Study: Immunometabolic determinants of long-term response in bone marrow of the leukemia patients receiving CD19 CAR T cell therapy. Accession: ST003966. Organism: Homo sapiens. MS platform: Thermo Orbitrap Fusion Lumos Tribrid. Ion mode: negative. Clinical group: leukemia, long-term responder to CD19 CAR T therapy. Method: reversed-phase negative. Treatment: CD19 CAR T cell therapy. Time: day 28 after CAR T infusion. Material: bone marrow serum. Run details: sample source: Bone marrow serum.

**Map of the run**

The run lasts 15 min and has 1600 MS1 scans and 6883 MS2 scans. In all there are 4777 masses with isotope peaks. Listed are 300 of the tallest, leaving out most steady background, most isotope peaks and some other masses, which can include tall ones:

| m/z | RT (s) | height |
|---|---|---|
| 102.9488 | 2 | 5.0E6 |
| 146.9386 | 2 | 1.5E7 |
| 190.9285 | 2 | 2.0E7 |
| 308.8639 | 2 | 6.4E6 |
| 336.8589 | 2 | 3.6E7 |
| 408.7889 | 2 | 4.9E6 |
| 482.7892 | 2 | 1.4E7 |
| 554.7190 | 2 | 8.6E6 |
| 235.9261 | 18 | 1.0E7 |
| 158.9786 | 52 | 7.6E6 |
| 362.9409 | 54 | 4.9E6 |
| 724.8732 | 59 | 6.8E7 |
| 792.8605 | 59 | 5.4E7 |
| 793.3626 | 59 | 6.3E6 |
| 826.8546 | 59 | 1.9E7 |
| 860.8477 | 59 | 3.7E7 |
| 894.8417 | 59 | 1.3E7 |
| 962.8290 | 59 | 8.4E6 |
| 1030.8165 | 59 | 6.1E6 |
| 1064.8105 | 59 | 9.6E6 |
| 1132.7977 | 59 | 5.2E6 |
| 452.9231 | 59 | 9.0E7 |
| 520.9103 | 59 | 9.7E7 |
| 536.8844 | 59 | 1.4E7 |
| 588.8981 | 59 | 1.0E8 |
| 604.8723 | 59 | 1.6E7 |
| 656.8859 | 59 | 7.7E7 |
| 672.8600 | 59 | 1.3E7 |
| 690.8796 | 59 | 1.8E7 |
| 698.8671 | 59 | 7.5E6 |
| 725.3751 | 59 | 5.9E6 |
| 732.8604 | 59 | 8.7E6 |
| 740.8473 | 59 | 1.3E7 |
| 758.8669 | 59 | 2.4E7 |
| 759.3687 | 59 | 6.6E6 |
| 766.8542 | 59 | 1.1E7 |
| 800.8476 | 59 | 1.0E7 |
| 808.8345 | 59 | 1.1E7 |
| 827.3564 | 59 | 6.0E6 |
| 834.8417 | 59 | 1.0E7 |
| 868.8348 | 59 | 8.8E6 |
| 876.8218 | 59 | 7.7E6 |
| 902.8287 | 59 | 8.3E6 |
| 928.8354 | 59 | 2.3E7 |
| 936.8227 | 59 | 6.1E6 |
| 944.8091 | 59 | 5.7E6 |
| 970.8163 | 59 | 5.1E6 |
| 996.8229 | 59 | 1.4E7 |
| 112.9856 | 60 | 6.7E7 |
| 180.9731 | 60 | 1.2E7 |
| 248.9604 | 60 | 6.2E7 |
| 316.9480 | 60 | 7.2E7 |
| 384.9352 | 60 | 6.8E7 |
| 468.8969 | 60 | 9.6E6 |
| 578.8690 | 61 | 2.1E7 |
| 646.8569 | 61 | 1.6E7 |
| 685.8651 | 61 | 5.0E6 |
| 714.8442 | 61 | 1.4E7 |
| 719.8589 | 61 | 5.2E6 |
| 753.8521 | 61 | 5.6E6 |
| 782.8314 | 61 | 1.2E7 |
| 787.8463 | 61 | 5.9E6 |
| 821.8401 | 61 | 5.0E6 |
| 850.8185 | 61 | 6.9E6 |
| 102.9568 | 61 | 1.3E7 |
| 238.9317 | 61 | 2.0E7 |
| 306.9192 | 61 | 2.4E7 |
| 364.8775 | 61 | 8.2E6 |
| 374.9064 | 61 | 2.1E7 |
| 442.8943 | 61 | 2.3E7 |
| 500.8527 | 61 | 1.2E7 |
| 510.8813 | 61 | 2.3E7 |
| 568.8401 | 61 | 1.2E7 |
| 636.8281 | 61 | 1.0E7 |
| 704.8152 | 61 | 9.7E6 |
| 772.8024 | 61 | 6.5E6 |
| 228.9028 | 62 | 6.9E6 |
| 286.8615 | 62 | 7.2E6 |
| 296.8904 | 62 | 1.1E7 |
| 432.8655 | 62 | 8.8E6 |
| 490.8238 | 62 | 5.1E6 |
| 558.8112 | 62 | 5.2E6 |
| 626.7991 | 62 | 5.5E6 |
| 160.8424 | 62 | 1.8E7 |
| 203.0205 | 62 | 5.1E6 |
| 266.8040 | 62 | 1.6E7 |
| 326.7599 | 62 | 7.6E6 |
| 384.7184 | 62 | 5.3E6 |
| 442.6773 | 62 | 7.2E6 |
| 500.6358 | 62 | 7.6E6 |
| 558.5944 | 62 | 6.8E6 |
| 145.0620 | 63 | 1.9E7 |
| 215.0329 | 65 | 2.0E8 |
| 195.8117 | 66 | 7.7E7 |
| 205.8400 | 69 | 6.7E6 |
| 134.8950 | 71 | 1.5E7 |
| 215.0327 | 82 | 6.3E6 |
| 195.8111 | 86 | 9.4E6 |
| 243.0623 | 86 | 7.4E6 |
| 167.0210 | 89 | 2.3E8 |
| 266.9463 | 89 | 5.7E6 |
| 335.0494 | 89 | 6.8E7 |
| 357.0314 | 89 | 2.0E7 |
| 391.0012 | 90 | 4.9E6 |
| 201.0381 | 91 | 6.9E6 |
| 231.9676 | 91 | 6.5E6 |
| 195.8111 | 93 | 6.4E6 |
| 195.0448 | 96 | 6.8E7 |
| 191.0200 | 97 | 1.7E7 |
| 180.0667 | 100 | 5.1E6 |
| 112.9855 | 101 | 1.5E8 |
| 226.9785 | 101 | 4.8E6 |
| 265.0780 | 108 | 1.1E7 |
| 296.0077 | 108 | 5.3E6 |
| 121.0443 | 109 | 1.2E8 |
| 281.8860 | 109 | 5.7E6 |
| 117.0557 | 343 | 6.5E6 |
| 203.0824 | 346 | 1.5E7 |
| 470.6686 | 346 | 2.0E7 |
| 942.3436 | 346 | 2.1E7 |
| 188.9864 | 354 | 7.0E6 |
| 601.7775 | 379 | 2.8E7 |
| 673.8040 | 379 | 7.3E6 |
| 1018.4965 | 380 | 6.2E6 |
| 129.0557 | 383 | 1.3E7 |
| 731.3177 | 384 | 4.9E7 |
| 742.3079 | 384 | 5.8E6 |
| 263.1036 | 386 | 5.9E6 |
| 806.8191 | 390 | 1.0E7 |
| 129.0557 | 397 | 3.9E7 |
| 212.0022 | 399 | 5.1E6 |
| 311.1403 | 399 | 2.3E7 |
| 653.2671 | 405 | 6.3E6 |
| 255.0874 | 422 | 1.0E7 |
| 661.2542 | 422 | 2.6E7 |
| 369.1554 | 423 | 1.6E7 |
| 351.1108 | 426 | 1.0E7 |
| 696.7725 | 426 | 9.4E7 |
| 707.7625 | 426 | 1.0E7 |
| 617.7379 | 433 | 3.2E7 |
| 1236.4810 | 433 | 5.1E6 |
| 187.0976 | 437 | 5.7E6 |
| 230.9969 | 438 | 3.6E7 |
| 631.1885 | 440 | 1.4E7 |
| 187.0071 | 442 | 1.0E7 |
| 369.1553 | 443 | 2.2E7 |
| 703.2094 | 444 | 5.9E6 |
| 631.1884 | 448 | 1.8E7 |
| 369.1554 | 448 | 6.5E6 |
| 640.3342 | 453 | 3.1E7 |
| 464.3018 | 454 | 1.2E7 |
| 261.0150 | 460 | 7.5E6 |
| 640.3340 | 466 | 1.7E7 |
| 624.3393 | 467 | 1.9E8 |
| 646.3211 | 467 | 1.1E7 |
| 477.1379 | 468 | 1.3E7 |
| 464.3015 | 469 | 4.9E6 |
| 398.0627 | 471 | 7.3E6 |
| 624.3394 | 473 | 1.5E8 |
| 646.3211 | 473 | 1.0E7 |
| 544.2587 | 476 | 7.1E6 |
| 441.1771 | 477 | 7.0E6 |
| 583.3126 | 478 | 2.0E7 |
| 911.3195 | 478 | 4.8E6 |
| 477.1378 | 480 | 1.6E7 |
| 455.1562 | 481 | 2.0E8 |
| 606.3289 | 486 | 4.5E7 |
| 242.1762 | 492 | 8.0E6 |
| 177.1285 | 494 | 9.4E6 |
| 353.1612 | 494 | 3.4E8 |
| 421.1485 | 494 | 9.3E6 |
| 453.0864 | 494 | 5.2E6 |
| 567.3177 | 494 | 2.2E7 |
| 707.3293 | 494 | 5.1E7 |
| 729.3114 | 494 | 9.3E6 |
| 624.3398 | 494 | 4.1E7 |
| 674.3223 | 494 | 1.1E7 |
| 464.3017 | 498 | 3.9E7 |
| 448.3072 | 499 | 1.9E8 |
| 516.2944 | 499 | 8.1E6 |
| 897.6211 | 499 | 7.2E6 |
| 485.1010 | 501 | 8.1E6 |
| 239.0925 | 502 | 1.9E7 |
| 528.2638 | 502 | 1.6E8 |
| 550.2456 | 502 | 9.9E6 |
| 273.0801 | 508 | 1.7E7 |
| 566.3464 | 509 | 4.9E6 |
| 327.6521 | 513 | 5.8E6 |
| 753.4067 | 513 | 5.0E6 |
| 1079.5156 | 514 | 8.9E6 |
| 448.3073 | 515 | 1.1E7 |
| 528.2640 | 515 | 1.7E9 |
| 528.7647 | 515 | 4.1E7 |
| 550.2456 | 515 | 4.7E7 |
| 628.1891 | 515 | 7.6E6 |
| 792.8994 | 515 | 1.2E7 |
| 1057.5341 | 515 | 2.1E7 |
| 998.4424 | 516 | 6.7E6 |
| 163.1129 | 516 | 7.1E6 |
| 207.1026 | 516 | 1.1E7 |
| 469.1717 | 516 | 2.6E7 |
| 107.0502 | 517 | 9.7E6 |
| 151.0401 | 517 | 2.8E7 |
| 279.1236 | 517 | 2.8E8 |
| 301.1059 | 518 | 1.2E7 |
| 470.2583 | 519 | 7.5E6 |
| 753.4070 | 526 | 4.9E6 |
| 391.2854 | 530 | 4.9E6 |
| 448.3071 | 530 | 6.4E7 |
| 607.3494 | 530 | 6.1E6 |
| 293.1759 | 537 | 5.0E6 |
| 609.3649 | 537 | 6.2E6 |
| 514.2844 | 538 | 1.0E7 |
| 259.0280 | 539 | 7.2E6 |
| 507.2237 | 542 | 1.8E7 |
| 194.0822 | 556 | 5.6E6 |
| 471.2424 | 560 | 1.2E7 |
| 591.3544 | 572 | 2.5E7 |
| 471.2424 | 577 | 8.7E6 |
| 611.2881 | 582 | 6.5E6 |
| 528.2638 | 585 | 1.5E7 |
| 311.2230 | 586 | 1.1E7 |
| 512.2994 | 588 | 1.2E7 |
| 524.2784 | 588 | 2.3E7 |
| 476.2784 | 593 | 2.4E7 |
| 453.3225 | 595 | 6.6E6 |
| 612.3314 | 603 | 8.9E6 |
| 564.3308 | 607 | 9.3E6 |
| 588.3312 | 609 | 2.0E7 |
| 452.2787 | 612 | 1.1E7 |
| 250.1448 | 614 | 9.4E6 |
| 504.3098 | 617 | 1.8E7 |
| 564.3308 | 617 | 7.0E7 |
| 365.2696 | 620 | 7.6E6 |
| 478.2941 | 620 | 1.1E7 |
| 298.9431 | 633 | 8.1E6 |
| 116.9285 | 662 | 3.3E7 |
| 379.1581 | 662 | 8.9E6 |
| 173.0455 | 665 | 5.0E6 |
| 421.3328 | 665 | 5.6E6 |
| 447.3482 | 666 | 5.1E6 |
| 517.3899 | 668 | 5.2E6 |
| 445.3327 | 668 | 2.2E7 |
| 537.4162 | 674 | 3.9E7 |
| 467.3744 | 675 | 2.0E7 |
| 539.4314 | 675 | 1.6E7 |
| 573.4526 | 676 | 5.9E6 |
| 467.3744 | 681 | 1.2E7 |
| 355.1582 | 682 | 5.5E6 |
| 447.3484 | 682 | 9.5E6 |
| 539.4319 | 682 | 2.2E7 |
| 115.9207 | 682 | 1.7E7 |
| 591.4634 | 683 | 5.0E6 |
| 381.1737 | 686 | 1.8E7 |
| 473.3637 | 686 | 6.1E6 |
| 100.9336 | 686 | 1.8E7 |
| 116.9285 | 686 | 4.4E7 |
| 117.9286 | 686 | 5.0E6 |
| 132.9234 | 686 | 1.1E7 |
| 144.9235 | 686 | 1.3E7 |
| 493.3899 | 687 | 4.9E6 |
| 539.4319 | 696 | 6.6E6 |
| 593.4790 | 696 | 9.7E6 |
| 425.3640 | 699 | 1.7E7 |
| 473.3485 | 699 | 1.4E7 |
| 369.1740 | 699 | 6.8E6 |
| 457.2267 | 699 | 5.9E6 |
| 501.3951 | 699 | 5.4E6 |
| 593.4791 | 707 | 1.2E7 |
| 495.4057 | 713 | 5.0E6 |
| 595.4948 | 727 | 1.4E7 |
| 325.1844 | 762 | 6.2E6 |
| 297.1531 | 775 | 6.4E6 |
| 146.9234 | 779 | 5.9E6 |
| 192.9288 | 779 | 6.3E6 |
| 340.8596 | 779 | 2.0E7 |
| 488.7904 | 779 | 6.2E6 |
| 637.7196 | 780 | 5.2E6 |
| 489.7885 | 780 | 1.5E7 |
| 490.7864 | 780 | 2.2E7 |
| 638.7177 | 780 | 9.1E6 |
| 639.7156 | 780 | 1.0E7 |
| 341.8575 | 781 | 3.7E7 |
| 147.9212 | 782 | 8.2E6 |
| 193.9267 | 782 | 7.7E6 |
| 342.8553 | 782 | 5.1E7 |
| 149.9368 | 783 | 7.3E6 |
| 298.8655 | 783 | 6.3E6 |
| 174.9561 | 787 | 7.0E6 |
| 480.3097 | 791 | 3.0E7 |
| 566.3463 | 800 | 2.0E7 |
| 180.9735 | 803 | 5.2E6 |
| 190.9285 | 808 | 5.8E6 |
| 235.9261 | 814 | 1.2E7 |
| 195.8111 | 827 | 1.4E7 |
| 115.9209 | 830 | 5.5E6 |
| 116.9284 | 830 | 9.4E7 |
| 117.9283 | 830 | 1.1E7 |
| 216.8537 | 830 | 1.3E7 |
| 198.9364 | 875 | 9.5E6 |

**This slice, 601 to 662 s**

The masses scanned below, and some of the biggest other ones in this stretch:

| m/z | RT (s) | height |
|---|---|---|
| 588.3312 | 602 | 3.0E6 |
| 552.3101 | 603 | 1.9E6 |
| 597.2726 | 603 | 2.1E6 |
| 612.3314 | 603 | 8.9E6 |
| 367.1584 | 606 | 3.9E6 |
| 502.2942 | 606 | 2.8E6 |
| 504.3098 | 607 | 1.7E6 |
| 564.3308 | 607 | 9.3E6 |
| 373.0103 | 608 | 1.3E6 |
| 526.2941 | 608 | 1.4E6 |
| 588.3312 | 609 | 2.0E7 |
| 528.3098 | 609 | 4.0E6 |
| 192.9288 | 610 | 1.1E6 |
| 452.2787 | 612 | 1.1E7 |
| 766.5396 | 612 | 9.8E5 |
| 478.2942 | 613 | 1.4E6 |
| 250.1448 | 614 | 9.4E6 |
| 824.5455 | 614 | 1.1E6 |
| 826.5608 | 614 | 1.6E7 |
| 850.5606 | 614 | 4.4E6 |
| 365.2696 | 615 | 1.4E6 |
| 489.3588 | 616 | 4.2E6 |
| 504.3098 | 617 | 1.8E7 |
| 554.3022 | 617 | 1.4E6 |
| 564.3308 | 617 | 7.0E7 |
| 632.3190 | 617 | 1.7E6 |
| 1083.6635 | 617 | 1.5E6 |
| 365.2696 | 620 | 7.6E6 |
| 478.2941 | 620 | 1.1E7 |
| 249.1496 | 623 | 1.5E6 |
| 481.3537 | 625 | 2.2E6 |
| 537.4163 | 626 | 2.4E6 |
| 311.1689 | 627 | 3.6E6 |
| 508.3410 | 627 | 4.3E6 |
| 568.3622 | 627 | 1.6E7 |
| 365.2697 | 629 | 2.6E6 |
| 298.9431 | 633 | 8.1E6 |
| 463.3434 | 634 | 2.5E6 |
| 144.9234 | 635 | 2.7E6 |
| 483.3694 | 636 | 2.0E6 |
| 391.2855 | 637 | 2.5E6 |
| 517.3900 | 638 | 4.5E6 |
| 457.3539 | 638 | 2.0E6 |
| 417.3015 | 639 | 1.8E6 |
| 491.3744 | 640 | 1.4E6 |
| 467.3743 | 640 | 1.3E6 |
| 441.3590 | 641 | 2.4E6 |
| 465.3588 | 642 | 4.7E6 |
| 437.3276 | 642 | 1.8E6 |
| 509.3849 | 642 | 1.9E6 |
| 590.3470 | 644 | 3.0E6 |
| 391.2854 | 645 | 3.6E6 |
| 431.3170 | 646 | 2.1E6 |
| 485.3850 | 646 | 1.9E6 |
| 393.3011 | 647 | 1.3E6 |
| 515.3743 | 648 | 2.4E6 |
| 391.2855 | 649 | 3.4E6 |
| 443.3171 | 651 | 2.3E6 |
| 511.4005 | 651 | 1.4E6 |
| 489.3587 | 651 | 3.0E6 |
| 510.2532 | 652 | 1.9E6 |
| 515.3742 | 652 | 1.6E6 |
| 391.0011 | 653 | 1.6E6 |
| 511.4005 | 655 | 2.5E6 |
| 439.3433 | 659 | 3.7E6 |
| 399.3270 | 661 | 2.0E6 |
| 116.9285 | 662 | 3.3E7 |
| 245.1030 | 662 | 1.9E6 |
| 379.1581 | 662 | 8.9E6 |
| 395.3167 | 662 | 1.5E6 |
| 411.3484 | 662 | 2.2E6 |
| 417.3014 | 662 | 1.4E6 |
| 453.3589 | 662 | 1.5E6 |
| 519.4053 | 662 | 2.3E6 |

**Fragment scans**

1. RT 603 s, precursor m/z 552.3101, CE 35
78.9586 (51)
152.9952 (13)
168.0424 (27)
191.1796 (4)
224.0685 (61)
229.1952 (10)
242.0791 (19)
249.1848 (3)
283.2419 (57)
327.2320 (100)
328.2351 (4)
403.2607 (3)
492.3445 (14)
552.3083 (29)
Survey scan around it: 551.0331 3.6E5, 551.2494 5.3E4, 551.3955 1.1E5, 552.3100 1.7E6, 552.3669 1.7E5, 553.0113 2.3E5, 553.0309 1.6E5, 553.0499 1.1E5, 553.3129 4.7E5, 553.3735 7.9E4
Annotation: Ion formula C29H47NO7P-; adduct and structure open. Class: Glycerophospholipids.
Peak formulas, by exact mass: 78.9586 O3P-; 152.9952 C3H6O5P-; 168.0424 C4H11NO4P-; 191.1796 C14H23-; 224.0685 C7H15NO5P-; 229.1952 C17H25-; 242.0791 C7H17NO6P-; 283.2419 C21H31-; 327.2320 C22H31O2-; 552.3083 C29H47NO7P- (precursor)

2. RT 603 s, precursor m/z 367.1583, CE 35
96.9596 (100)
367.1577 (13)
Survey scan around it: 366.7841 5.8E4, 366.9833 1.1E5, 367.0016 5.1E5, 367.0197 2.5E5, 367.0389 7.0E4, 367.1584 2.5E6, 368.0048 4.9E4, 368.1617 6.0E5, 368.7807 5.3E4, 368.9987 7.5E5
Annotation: [M-H]- of C19H28O5S; best candidate, uncertain: dehydroepiandrosterone sulfate, CC12CCC3C(CC=C4CC(OS(=O)(=O)O)CCC43C)C1CCC2=O. Class: Steroids and steroid derivatives. This scan alone may not settle the call.
Peak formulas, by exact mass: 96.9596 HO4S-; 367.1577 C19H27O5S- (precursor)
Possible structures for C19H28O5S [M-H]- (probability): dehydroepiandrosterone sulfate, CC12CCC3C(CC=C4CC(OS(=O)(=O)O)CCC43C)C1CCC2=O, p=0.67; CC1CC2C(CC=C3CC(OS(=O)(=O)O)CCC32C)C2CCC(=O)C12, p=0.07; testosterone sulfate, CC12CCC(=O)C=C1CCC1C2CCC2(C)C(OS(=O)(=O)O)CCC12, p=0.03; other, p=0.23

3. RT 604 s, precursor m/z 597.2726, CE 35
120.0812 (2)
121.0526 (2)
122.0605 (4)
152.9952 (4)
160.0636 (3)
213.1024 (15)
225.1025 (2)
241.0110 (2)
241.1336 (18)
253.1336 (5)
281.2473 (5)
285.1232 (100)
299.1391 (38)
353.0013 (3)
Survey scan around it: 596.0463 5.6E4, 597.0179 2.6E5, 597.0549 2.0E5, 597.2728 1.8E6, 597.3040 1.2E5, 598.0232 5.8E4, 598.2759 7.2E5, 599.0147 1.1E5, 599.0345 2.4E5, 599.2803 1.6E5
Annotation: C34H37N4O6-; most likely C34H38N4O6 as [M-H]-. No structure assigned. Class: Tetrapyrroles and derivatives.
Peak formulas, by exact mass: 213.1024 C13H13N2O-; 241.1336 C15H17N2O-; 253.1336 C16H17N2O-; 285.1232 C16H17N2O3-; 299.1391 C17H19N2O3-

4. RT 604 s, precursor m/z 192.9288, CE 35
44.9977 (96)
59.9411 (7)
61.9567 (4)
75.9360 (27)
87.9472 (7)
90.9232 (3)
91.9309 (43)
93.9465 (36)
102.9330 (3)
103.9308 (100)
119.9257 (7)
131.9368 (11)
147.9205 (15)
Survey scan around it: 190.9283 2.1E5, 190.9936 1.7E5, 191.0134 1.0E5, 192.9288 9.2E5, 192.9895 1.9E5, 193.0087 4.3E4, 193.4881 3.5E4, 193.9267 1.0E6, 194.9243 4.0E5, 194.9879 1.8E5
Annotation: Reads as inorganic or metal-containing ion.

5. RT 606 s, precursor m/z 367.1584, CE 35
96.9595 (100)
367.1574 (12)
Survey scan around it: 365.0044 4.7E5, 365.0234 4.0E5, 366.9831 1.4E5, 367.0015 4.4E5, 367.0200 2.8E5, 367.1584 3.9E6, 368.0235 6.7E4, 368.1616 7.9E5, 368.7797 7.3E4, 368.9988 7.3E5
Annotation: [M-H]- of C19H28O5S; probably dehydroepiandrosterone sulfate, CC12CCC3C(CC=C4CC(OS(=O)(=O)O)CCC43C)C1CCC2=O or a near isomer. This scan alone may not settle the call.
Peak formulas, by exact mass: 96.9595 HO4S-; 367.1574 C19H27O5S- (precursor)
Possible structures for C19H28O5S [M-H]- (probability): dehydroepiandrosterone sulfate, CC12CCC3C(CC=C4CC(OS(=O)(=O)O)CCC43C)C1CCC2=O, p=0.22; CC1CC2C(CC=C3CC(OS(=O)(=O)O)CCC32C)C2CCC(=O)C12, p=0.04; other, p=0.74

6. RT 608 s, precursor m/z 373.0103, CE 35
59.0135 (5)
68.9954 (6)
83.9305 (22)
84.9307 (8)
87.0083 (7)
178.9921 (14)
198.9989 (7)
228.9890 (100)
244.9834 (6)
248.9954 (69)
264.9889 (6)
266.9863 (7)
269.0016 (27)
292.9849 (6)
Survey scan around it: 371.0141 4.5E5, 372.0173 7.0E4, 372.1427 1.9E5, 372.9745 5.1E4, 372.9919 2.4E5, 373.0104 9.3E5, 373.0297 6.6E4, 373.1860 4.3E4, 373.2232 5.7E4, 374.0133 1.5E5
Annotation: Formula candidates: C16H9ClF3O5- 0.19. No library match.

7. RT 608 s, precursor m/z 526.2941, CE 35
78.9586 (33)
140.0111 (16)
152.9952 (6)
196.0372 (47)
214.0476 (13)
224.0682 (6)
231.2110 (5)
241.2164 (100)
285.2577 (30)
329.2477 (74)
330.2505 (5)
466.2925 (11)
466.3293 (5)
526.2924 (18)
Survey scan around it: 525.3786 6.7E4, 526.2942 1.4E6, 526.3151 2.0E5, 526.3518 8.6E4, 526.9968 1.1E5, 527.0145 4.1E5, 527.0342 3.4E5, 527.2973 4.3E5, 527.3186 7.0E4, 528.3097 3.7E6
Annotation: Lipid: LPE 22:5 (C27H46NO7P, [M-H]-).
Peak formulas, by exact mass: 78.9586 O3P-; 140.0111 C2H7NO4P-; 152.9952 C3H6O5P-; 196.0372 C5H11NO5P-; 214.0476 C5H13NO6P-; 224.0682 C7H15NO5P-; 231.2110 C17H27-; 241.2164 C15H29O2-; 285.2577 C21H33-; 329.2477 C22H33O2-; 526.2924 C27H45NO7P- (precursor)

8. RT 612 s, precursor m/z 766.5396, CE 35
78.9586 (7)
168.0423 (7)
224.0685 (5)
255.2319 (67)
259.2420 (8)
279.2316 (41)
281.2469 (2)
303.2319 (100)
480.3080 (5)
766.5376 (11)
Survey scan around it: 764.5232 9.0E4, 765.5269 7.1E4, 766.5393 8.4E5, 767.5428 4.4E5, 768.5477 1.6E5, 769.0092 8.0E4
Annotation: Ion formula C43H77NO8P-; adduct and structure open. Class: Glycerophospholipids.
Peak formulas, by exact mass: 78.9586 O3P-; 168.0423 C4H11NO4P-; 224.0685 C7H15NO5P-; 255.2319 C16H31O2-; 259.2420 C19H31-; 279.2316 C18H31O2-; 303.2319 C20H31O2-; 480.3080 C23H47NO7P-; 766.5376 C43H77NO8P- (precursor)

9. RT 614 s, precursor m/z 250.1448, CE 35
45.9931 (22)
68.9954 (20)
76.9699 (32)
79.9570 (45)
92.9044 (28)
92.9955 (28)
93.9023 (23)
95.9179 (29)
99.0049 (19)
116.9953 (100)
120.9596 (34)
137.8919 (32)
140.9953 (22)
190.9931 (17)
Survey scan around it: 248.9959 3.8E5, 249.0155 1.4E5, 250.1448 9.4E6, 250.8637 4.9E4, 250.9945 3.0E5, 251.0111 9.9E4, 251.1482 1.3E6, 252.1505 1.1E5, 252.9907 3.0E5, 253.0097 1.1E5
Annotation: Ion formula C14H20NO3-; adduct and structure open. This scan alone may not settle the call. Much of the strong signal is not assigned to this ion.

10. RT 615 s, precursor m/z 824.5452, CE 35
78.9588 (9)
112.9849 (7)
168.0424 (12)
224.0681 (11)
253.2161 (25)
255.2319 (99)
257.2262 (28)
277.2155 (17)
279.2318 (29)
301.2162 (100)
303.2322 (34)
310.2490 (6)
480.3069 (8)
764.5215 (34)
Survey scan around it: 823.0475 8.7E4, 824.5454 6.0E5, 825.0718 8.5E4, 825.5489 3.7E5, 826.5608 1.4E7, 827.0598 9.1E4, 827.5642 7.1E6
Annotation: Lipid: PC 16:0_20:5 (C44H78NO8P, [M+HCOO]-).
Peak formulas, by exact mass: 78.9588 O3P-; 168.0424 C4H11NO4P-; 224.0681 C7H15NO5P-; 253.2161 C16H29O2-; 255.2319 C16H31O2-; 257.2262 C19H29-; 277.2155 C18H29O2-; 279.2318 C18H31O2-; 301.2162 C20H29O2-; 303.2322 C20H31O2-; 480.3069 C23H47NO7P-; 764.5215 C43H75NO8P- (loss of C2H4O2)

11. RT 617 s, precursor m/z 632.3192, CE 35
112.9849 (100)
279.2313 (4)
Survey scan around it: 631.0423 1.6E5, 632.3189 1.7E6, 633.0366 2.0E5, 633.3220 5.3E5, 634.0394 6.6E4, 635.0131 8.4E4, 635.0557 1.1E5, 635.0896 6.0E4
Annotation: Ion formula C28H52NNaO11P-; adduct and structure open. Another ion of the same compound would help confirm this.
Peak formulas, by exact mass: 112.9849 C2H2NaO4-

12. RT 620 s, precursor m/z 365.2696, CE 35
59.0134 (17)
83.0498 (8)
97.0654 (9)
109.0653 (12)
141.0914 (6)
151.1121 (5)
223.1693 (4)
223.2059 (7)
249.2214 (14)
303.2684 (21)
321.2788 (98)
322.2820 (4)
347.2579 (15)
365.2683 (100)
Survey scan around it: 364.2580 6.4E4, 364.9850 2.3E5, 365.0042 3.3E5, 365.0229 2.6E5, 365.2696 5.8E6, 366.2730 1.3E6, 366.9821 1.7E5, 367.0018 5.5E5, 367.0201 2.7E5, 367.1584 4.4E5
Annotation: C22H37O4-; most likely C22H38O4 as [M-H]-. No structure assigned. Class: Fatty Acyls.
Peak formulas, by exact mass: 59.0134 C2H3O2-; 83.0498 C5H7O-; 97.0654 C6H9O-; 109.0653 C7H9O-; 141.0914 C8H13O2-; 151.1121 C10H15O-; 223.1693 C14H23O2-; 223.2059 C15H27O-; 249.2214 C17H29O-; 303.2684 C21H35O- (loss of CH2O3); 321.2788 C21H37O2- (loss of CO2); 347.2579 C22H35O3- (loss of H2O); 365.2683 C22H37O4- (precursor)

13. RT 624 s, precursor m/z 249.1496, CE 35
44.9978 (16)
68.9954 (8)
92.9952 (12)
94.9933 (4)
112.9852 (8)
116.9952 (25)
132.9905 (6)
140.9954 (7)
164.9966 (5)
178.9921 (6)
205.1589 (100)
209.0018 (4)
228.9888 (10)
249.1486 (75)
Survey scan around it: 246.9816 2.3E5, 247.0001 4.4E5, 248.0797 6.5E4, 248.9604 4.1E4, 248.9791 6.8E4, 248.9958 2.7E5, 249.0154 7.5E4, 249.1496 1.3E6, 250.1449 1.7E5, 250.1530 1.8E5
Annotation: C15H21O3-; most likely C15H22O3 as [M-H]-. No structure assigned.
Peak formulas, by exact mass: 44.9978 CHO2-; 205.1589 C14H21O- (loss of CO2); 249.1486 C15H21O3- (precursor)

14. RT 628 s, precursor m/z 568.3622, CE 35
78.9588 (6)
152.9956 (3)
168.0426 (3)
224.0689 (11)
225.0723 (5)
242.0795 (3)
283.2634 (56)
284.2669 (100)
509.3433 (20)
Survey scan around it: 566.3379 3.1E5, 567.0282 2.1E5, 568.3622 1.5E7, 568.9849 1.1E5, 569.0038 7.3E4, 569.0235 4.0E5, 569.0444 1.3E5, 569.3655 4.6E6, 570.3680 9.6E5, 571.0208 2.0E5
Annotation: Ion formula C27H55NO9P-; adduct and structure open. Much of the strong signal is not assigned to this ion.

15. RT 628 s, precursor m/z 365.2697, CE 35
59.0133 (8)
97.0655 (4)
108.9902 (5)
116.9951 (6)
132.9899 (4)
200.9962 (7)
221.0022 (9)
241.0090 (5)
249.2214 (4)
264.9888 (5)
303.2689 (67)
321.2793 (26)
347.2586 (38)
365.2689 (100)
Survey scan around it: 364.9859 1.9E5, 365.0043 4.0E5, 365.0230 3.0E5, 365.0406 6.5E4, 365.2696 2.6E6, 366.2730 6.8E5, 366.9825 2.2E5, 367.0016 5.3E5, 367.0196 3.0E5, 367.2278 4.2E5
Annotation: Ion formula C22H37O4-; adduct and structure open.

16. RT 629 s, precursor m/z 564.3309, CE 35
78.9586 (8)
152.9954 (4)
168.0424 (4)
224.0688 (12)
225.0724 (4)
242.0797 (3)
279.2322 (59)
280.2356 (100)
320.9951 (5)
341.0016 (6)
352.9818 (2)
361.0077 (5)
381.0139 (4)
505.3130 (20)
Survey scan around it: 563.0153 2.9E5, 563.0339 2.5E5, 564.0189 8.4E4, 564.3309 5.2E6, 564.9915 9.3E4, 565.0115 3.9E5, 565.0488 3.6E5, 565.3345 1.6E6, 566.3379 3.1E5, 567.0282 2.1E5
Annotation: Ion formula C27H51NO9P-; adduct and structure open. Much of the strong signal is not assigned to this ion.

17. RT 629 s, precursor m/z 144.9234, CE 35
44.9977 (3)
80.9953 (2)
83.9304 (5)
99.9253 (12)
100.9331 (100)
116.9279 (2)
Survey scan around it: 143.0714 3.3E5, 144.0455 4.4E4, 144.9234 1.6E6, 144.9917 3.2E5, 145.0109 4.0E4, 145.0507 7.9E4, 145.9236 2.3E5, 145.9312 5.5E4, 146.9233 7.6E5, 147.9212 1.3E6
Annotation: Reads as inorganic or metal-containing ion.

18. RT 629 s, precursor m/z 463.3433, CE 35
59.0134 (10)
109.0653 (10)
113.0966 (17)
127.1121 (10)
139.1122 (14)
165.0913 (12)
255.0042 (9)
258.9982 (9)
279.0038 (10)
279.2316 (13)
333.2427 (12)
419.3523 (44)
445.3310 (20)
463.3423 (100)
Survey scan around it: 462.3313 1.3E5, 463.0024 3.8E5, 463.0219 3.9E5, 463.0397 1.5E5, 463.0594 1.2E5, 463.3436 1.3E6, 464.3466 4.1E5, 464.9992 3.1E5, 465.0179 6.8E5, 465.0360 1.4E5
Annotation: C28H47O5-; most likely C28H48O5 as [M-H]-. No structure assigned.

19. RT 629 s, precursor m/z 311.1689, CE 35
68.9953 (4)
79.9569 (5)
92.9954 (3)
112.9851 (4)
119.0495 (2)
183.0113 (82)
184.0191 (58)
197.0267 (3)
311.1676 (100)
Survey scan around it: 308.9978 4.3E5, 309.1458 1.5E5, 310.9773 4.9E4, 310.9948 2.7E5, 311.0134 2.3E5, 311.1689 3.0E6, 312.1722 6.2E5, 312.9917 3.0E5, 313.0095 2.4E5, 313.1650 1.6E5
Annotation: C17H27O3S-; most likely C17H28O3S as [M-H]-. No structure assigned. Class: Benzene and substituted derivatives.
Peak formulas, by exact mass: 183.0113 C8H7O3S-; 184.0191 C8H8O3S-•; 311.1676 C17H27O3S- (precursor)
Possible structures for C17H28O3S [M-H]- (probability): 4-undecan-2-ylbenzenesulfonic acid, CCCCCCCCCC(C)c1ccc(S(=O)(=O)O)cc1, p=0.19; other, p=0.81

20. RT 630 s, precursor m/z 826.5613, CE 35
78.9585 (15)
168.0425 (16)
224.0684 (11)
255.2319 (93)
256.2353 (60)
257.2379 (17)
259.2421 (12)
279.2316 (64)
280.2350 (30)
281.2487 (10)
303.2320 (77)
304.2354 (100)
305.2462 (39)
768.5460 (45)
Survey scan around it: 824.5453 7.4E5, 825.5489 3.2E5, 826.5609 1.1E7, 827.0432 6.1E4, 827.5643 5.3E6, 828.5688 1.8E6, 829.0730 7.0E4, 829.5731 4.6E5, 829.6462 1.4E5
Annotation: Ion formula C45H81NO10P-; adduct and structure open. Class: Glycerophospholipids.
Peak formulas, by exact mass: 78.9585 O3P-; 168.0425 C4H11NO4P-; 224.0684 C7H15NO5P-; 255.2319 C16H31O2-; 259.2421 C19H31-; 279.2316 C18H31O2-; 303.2320 C20H31O2-; 305.2462 C20H33O2-

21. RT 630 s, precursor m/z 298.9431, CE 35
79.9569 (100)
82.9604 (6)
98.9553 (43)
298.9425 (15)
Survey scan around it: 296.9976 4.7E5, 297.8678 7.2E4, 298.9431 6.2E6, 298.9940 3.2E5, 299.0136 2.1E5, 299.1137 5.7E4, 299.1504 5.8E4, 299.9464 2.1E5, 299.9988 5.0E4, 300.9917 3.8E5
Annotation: Reads as inorganic or metal-containing ion.

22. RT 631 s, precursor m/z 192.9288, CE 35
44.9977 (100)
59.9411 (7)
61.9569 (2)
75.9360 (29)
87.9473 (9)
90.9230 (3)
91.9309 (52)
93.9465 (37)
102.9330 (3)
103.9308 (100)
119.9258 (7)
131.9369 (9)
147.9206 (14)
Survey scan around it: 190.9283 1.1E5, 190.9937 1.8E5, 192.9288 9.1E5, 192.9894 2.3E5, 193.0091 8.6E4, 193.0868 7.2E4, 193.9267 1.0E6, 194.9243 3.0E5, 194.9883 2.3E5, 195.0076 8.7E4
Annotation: Reads as inorganic or metal-containing ion.

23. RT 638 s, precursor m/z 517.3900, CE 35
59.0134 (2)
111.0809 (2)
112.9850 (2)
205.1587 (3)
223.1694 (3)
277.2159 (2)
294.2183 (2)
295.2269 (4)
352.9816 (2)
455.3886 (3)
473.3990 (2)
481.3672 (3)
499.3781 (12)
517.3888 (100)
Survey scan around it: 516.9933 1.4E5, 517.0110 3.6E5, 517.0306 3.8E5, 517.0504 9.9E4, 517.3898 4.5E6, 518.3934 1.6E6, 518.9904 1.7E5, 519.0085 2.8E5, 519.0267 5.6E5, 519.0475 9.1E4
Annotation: C32H53O5-; most likely C32H54O5 as [M-H]-. No structure assigned.
Peak formulas, by exact mass: 59.0134 C2H3O2-; 111.0809 C7H11O-; 205.1587 C14H21O-; 223.1694 C14H23O2-; 277.2159 C18H29O2-; 294.2183 C18H30O3-•; 295.2269 C18H31O3-; 473.3990 C31H53O3- (loss of CO2); 481.3672 C32H49O3- (loss of 2 H2O); 499.3781 C32H51O4- (loss of H2O); 517.3888 C32H53O5- (precursor)

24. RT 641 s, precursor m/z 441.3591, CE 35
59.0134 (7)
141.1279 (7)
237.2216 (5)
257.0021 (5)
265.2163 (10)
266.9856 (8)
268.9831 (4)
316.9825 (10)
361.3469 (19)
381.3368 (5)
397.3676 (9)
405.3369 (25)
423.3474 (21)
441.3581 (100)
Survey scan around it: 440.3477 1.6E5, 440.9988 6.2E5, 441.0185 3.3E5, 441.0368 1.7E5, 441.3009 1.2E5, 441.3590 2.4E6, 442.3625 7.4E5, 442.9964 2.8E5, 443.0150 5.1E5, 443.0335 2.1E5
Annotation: Tentative composition C26H49O5-.

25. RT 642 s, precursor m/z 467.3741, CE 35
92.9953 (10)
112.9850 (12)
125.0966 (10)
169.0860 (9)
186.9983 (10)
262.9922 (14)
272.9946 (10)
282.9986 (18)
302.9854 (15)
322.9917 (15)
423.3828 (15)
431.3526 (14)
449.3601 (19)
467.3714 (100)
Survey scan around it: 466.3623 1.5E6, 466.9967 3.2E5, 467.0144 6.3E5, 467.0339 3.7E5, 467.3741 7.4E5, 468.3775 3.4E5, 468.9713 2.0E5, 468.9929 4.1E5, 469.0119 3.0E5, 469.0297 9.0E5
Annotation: Tentative composition C28H51O5-. Another ion of the same compound would help confirm this. The spectrum may be mixed.

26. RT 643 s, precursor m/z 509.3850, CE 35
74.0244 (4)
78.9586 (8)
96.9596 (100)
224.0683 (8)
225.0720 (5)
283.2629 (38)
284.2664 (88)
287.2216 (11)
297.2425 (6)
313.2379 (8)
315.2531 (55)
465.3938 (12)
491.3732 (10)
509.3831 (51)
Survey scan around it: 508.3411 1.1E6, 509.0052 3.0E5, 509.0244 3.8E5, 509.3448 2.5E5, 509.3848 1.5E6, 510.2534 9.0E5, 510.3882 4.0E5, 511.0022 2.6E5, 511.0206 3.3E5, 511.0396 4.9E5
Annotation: Tentative composition C30H53O6-. Another ion of the same compound would help confirm this. Much of the strong signal is not assigned to this ion. The spectrum may be mixed.

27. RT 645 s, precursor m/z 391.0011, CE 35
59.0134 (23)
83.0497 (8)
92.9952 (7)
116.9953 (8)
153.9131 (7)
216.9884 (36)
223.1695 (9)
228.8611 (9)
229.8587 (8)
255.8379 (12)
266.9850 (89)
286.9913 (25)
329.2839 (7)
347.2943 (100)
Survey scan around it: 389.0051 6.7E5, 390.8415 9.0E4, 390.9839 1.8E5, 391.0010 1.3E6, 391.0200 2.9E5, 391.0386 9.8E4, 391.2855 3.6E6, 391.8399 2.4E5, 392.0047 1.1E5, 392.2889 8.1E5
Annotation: No confident formula. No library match. The spectrum may be mixed.

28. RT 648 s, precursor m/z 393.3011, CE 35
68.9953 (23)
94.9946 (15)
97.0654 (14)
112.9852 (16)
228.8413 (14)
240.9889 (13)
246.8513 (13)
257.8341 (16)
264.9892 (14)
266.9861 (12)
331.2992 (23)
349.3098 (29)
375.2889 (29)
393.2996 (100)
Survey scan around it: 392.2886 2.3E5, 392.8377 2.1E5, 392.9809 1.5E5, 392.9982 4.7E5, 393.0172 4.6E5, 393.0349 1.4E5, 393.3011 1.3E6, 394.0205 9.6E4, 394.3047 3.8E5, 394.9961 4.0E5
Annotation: Ion formula C24H41O4-; adduct and structure open. The spectrum may be mixed.

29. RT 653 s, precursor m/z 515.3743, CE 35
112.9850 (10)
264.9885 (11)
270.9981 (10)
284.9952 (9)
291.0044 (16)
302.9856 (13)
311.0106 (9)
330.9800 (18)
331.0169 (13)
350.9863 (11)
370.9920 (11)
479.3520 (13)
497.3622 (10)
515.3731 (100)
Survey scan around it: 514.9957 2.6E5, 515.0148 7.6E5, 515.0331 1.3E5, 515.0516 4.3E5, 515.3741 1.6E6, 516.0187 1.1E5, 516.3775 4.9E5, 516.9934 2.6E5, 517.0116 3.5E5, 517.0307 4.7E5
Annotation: Tentative composition C32H51O5-. The spectrum may be mixed.

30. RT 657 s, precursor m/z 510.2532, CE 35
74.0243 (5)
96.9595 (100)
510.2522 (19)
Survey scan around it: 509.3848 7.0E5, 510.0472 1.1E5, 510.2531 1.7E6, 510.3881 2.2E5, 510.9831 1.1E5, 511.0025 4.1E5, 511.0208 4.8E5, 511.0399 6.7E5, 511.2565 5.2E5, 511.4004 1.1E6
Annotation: [M-H]- of C26H41NO7S; a weak lead is CC(CCC(=O)NCC(=O)O)C1CCC2C3CC=C4CC(OS(=O)(=O)O)CCC4(C)C3CCC12C or something close to it. Class: Steroids and steroid derivatives.
Peak formulas, by exact mass: 74.0243 C2H4NO2-; 96.9595 HO4S-; 510.2522 C26H40NO7S- (precursor)
Possible structures for C26H41NO7S [M-H]- (probability): CC(CCC(=O)NCC(=O)O)C1CCC2C3CC=C4CC(OS(=O)(=O)O)CCC4(C)C3CCC12C, p=0.31; other, p=0.69

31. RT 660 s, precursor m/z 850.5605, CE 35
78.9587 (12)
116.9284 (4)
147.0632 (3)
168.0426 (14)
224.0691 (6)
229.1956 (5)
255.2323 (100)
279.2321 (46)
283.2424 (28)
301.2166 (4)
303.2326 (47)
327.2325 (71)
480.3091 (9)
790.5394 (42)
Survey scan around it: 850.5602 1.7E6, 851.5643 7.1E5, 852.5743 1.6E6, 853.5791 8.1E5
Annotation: Lipid: PC 38:6 (C46H80NO8P, [M+HCOO]-).
Peak formulas, by exact mass: 78.9587 O3P-; 168.0426 C4H11NO4P-; 224.0691 C7H15NO5P-; 229.1956 C17H25-; 255.2323 C16H31O2-; 279.2321 C18H31O2-; 283.2424 C21H31-; 301.2166 C20H29O2-; 480.3091 C30H42NO4-

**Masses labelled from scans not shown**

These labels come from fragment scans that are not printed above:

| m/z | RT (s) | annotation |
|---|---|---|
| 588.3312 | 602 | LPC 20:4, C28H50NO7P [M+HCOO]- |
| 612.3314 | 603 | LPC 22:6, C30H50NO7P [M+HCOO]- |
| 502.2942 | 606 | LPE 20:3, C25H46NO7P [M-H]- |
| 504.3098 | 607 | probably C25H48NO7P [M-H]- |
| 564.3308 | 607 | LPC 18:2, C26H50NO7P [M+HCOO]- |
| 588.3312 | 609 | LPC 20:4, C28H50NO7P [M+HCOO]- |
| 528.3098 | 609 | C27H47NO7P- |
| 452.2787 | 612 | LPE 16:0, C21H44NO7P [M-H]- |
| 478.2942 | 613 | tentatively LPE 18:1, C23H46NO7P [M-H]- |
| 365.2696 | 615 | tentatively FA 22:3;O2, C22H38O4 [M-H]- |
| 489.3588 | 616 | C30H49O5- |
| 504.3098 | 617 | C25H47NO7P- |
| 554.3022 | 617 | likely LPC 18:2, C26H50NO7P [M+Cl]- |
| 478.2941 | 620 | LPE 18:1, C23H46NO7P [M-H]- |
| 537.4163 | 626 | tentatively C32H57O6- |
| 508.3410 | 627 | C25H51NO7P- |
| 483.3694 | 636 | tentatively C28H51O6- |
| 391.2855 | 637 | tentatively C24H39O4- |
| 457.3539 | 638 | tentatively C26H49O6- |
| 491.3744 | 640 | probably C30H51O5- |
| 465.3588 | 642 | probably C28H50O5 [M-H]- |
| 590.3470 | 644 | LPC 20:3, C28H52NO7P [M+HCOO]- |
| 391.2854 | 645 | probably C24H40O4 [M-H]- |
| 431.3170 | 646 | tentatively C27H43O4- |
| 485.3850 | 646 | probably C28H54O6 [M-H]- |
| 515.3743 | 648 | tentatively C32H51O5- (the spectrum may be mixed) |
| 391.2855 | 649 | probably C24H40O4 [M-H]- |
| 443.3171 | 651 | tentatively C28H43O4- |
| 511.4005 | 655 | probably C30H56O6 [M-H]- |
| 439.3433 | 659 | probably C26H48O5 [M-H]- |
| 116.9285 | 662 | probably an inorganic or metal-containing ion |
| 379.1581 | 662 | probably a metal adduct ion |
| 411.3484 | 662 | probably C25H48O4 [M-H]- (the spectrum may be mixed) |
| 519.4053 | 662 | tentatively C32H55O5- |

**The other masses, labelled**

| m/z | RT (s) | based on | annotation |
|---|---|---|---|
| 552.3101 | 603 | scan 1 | C29H47NO7P- |
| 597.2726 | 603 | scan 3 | probably C34H38N4O6 [M-H]- |
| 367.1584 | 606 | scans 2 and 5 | likely dehydroepiandrosterone sulfate or an isomer, C19H28O5S [M-H]- |
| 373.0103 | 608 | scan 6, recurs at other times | unknown (perhaps background, or a peak's tail) |
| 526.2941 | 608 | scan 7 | LPE 22:5, C27H46NO7P [M-H]- |
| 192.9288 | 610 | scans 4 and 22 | probably an inorganic or metal-containing ion |
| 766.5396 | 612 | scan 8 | C43H77NO8P- |
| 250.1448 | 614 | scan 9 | probably C14H20NO3- (the spectrum may be mixed) |
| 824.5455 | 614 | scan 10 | PC 16:0_20:5, C44H78NO8P [M+HCOO]- |
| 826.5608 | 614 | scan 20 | C45H81NO10P- |
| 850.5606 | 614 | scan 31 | PC 38:6, C46H80NO8P [M+HCOO]- |
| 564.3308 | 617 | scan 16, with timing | probably [M+HCOO]- of the molecule that gives 554.3022 (likely LPC 18:2) |
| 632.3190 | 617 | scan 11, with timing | probably C28H52NNaO11P-, though it may just be [M+CF3COO]- of the molecule that gives 554.3022 (likely LPC 18:2) |
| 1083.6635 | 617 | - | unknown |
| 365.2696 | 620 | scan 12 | probably C22H38O4 [M-H]- |
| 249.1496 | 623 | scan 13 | probably C15H22O3 [M-H]- |
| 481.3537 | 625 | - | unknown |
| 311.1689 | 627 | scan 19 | probably C17H28O3S [M-H]- |
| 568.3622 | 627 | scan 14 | probably C27H55NO9P- (the spectrum may be mixed) |
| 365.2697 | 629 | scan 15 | probably C22H37O4- |
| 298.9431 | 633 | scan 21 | probably an inorganic or metal-containing ion |
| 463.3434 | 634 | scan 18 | probably C28H48O5 [M-H]- |
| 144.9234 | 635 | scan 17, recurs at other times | probably an inorganic or metal-containing ion (perhaps background, or a peak's tail) |
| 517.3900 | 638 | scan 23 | probably C32H54O5 [M-H]- |
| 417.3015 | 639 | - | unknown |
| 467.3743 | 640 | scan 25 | tentatively C28H51O5- (the spectrum may be mixed) |
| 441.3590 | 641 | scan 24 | tentatively C26H49O5- |
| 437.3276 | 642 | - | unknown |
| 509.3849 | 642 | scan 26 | tentatively C30H53O6- (the spectrum may be mixed) |
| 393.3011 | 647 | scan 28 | probably C24H41O4- (the spectrum may be mixed) |
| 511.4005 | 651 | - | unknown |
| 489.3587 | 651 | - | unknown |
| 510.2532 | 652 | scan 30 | tentatively CC(CCC(=O)NCC(=O)O)C1CCC2C3CC=C4CC(OS(=O)(=O)O)CCC4(C)C3CCC12C or an isomer, C26H41NO7S [M-H]- |
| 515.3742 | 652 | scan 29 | tentatively C32H51O5- (the spectrum may be mixed) |
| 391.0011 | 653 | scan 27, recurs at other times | unknown (perhaps background, or a peak's tail) |
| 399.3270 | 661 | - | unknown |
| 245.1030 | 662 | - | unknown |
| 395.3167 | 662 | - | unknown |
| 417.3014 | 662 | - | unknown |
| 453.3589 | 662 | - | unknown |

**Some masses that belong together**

- At 617 s, 2 masses probably come from one molecule, likely LPC 18:2 (C26H50NO7P): 554.3022 [M+Cl]- and 564.3308 [M+HCOO]-.